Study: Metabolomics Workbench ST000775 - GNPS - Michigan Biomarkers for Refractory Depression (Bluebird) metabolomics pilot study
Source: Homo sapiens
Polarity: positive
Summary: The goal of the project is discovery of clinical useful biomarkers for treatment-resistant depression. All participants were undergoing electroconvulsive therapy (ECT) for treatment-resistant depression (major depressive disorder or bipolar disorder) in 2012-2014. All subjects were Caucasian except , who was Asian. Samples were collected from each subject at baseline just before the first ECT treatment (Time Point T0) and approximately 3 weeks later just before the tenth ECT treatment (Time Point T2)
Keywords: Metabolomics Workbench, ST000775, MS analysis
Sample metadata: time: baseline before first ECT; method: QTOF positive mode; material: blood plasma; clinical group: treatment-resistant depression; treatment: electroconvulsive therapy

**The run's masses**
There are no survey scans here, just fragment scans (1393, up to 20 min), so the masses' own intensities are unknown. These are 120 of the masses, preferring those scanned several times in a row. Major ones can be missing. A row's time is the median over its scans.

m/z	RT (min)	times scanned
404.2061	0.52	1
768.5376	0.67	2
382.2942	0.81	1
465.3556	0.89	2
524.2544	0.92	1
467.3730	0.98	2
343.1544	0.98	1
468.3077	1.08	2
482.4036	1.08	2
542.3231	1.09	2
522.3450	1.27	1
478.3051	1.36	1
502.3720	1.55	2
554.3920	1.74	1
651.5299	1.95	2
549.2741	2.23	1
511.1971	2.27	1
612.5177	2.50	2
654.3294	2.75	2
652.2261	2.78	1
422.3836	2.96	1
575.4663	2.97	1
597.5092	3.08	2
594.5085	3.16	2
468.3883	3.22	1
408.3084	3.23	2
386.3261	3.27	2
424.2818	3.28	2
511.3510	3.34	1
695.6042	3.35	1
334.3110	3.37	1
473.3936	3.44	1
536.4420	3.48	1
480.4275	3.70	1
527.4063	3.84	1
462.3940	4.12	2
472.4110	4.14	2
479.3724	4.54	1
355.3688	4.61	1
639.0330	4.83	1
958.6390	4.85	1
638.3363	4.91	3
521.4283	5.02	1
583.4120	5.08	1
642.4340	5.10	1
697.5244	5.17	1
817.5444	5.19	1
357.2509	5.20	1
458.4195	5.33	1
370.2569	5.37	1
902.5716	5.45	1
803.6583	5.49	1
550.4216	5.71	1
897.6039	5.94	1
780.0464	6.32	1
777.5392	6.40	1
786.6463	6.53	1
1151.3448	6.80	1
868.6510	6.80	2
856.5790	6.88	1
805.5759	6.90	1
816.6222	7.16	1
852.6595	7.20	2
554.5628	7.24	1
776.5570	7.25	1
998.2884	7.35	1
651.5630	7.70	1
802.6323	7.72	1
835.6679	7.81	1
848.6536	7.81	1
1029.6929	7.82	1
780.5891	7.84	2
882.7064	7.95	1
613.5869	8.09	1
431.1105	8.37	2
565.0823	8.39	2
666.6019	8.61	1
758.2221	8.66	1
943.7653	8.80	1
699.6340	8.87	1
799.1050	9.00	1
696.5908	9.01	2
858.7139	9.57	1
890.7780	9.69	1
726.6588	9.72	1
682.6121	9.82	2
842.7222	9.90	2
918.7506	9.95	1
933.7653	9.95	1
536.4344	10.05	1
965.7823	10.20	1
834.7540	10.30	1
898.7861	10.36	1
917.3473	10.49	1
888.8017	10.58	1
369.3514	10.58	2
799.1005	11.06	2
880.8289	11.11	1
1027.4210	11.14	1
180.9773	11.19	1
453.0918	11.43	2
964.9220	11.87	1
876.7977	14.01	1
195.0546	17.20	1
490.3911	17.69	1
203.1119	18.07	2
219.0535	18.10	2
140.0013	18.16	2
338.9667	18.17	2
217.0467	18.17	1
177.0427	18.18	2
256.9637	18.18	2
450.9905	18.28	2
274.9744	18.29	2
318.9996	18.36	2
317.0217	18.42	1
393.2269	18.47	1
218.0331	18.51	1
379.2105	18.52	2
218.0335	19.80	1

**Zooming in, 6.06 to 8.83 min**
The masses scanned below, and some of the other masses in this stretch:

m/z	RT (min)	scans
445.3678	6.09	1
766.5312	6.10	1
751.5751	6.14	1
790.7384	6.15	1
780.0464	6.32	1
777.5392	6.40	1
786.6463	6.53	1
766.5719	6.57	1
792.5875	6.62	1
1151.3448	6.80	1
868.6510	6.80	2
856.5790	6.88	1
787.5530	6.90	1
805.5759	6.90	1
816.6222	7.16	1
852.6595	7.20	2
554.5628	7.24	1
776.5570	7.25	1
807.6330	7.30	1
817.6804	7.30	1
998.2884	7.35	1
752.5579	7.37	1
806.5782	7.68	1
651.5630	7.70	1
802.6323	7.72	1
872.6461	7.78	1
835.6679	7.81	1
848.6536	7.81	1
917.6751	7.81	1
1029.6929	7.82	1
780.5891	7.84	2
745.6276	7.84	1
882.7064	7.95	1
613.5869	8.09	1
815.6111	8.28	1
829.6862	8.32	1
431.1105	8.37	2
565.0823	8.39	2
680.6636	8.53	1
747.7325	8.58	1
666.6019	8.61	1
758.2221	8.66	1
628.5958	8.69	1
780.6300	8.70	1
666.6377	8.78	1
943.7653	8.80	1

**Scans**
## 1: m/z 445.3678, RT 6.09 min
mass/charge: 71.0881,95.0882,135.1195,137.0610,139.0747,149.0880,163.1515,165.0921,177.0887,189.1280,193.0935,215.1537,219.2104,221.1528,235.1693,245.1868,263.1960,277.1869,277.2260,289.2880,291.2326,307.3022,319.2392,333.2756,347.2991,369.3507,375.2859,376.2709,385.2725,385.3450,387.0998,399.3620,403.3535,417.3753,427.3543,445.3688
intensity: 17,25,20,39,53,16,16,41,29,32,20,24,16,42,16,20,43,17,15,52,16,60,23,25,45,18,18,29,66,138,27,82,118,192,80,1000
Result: Best ion formula, uncertain: C29H49O3+.
Possible structures for C29H48O3 [M+H]+ (probability): 4alpha-carboxy-4beta-methyl-5alpha-cholest-8-en-3beta-ol, CC(C)CCCC(C)C1CCC2C3=C(CCC21C)C1(C)CCC(O)C(C)(C(=O)O)C1CC3 (0.04); CC(=O)OC1CC=C(C)C2CCC3(C)C(C(C)CCCC(C)C)CCC3C2CCC(=O)C1 (0.04); CC(=O)OC1CCC2(C)C(C1)C(=O)CC1C2CCC2(C)C(C(C)CCCC(C)C)CCC12 (0.04); something else (0.88)
Assigned peaks: 445.3688 precursor; 417.3753 C28H49O2+ (CO lost); 399.3620 C28H47O+ (CH2O2 lost); 385.3450 C27H45O+ (C2H4O2 lost); 369.3507 C27H45+ (C2H4O3 lost); 307.3022 C21H39O+; 291.2326 C19H31O2+; 289.2880 C21H37+; 235.1693 C15H23O2+; 221.1528 C14H21O2+; 219.2104 C16H27+; 189.1280 C13H17O+; 165.0921 C10H13O2+; 139.0747 C8H11O2+; 137.0610 C8H9O2+

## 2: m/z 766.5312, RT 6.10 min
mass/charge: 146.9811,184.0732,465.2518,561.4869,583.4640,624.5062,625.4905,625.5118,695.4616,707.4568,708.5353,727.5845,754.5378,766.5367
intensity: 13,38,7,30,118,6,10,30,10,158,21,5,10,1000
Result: Ion formula C41H78NNaO8P+; adduct and structure open.
Assigned peaks: 766.5367 precursor; 695.4616 C37H69NaO8P+ (C4H9N lost); 624.5062 C35H72NNaO4P+; 146.9811 C2H5NaO4P+

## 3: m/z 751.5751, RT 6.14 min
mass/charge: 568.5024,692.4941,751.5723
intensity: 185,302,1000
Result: Ion formula C41H81N2NaO6P+; adduct and structure open. This scan alone may not settle the call.

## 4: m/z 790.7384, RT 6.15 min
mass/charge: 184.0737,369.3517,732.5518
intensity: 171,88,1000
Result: Best ion formula, uncertain: C54H96NO2+. Much of the strong signal is not assigned to this ion.

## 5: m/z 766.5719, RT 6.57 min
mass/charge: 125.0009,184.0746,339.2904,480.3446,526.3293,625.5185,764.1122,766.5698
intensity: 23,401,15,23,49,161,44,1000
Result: [M+H]+ of PC O-36:5, C44H80NO7P (rule-based lipid annotation). Only the total of carbons and double bonds is known.
Assigned peaks: 766.5698 precursor; 526.3293 C28H49NO6P+; 480.3446 C24H51NO6P+; 184.0746 C5H15NO4P+; 125.0009 C2H6O4P+

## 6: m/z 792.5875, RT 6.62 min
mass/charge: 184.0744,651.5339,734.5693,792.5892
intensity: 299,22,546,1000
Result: Level 3: PC O-38:6 | C46H82NO7P | [M+H]+.
Assigned peaks: 792.5892 precursor; 184.0744 C5H15NO4P+

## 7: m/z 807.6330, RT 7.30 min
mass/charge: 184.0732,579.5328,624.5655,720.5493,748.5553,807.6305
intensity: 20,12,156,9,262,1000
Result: Ion formula C45H89N2NaO6P+; adduct and structure open.

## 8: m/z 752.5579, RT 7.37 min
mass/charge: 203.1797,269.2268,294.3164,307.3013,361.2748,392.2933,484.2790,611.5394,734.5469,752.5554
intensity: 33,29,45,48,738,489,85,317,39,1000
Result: [M+H]+ of PE O-38:5, C43H78NO7P.
Assigned peaks: 752.5554 precursor; 734.5469 C43H77NO6P+ (H2O lost); 611.5394 C41H71O3+; 361.2748 C23H37O3+; 307.3013 C21H39O+; 294.3164 C20H40N+; 203.1797 C15H23+

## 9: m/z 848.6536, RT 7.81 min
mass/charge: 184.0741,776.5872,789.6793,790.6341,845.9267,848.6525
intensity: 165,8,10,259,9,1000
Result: Level 3: PC O-42:6 | C50H90NO7P | [M+H]+.
Assigned peaks: 848.6525 precursor; 184.0741 C5H15NO4P+

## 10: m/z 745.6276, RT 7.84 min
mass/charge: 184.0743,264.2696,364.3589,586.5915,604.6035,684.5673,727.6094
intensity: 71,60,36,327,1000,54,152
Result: Tentative formulas, best first: C42H85N2O8+ 0.30.

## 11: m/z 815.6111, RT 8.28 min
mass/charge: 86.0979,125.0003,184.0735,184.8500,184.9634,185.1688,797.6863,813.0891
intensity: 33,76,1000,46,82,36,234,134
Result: Probably SM 43:8;O2, C48H83N2O6P, as [M+H]+.
Assigned peaks: 184.0735 C5H15NO4P+; 125.0003 C2H6O4P+

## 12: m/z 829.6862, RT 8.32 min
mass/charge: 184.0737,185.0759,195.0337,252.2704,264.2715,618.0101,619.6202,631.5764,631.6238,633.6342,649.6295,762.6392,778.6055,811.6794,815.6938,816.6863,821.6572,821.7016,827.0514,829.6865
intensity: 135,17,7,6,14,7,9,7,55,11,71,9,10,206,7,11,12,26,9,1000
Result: Mass differences fit H2O to 811.6794, C6H12O6 to 649.6295.

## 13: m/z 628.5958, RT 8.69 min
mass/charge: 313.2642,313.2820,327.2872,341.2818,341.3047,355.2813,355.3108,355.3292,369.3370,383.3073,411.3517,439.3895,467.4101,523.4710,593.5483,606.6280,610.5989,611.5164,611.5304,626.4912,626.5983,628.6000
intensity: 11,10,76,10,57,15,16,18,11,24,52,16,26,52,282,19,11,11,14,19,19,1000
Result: Ion formula C40H79NNaO2+; adduct and structure open. Another ion of the same compound would help confirm this.

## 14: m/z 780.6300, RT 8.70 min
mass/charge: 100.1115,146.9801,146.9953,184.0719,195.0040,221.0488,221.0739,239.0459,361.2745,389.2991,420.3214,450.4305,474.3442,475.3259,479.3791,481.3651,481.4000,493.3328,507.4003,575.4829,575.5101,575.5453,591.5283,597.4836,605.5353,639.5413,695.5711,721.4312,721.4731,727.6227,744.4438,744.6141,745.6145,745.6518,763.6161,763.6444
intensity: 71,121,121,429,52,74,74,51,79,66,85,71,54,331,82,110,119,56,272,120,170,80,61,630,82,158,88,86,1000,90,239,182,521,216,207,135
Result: Mass differences fit 2 H2O to 744.6141. By mass alone: 100.1115 C6H14N+.

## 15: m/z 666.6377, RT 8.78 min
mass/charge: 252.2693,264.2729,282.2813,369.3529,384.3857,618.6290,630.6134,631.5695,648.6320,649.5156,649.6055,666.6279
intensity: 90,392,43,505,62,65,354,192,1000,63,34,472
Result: Best ion formula, uncertain: C42H84NO4+. This spectrum alone may not be enough to confirm it.

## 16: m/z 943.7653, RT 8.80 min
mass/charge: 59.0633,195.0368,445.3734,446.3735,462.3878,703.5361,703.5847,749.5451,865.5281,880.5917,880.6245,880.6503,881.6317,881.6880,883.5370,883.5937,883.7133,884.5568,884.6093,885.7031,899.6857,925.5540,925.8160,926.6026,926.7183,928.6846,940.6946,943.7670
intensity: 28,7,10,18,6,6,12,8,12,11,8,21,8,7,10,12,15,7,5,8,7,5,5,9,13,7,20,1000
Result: Best ion formula, uncertain: C57H103N2O8+. Another ion of the same compound would help confirm this.

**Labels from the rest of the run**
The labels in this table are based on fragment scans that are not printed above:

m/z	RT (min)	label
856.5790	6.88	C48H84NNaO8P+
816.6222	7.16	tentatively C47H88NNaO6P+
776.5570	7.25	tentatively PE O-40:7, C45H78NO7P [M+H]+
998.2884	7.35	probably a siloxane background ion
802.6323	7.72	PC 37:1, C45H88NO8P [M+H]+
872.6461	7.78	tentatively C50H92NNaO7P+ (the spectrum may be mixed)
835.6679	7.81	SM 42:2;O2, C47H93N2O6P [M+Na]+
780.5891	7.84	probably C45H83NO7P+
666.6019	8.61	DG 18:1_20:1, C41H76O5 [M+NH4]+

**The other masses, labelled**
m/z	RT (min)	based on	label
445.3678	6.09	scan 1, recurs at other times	tentatively C29H49O3+ (perhaps background, or a peak's tail)
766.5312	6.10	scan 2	C41H78NNaO8P+
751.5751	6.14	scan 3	probably C41H81N2NaO6P+
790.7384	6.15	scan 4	tentatively C54H96NO2+ (the spectrum may be mixed)
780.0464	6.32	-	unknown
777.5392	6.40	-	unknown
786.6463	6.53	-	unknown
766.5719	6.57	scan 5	PC O-36:5, C44H80NO7P [M+H]+
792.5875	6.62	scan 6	PC O-38:6, C46H82NO7P [M+H]+
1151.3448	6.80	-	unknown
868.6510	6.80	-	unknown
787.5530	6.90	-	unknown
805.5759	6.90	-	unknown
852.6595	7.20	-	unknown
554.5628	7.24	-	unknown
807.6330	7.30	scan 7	probably C45H89N2NaO6P+
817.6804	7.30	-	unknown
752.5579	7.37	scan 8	PE O-38:5, C43H78NO7P [M+H]+
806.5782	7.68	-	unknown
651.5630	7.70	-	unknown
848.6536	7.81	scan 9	PC O-42:6, C50H90NO7P [M+H]+
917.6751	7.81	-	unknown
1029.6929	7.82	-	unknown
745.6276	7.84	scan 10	unknown
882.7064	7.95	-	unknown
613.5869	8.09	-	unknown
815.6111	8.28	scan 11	likely SM 43:8;O2, C48H83N2O6P [M+H]+
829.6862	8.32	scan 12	unknown
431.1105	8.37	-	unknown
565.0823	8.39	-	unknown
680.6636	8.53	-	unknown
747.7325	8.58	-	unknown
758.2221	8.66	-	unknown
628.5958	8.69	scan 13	probably C40H79NNaO2+
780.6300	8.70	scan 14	unknown
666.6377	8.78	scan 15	tentatively C42H84NO4+
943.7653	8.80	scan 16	tentatively C57H103N2O8+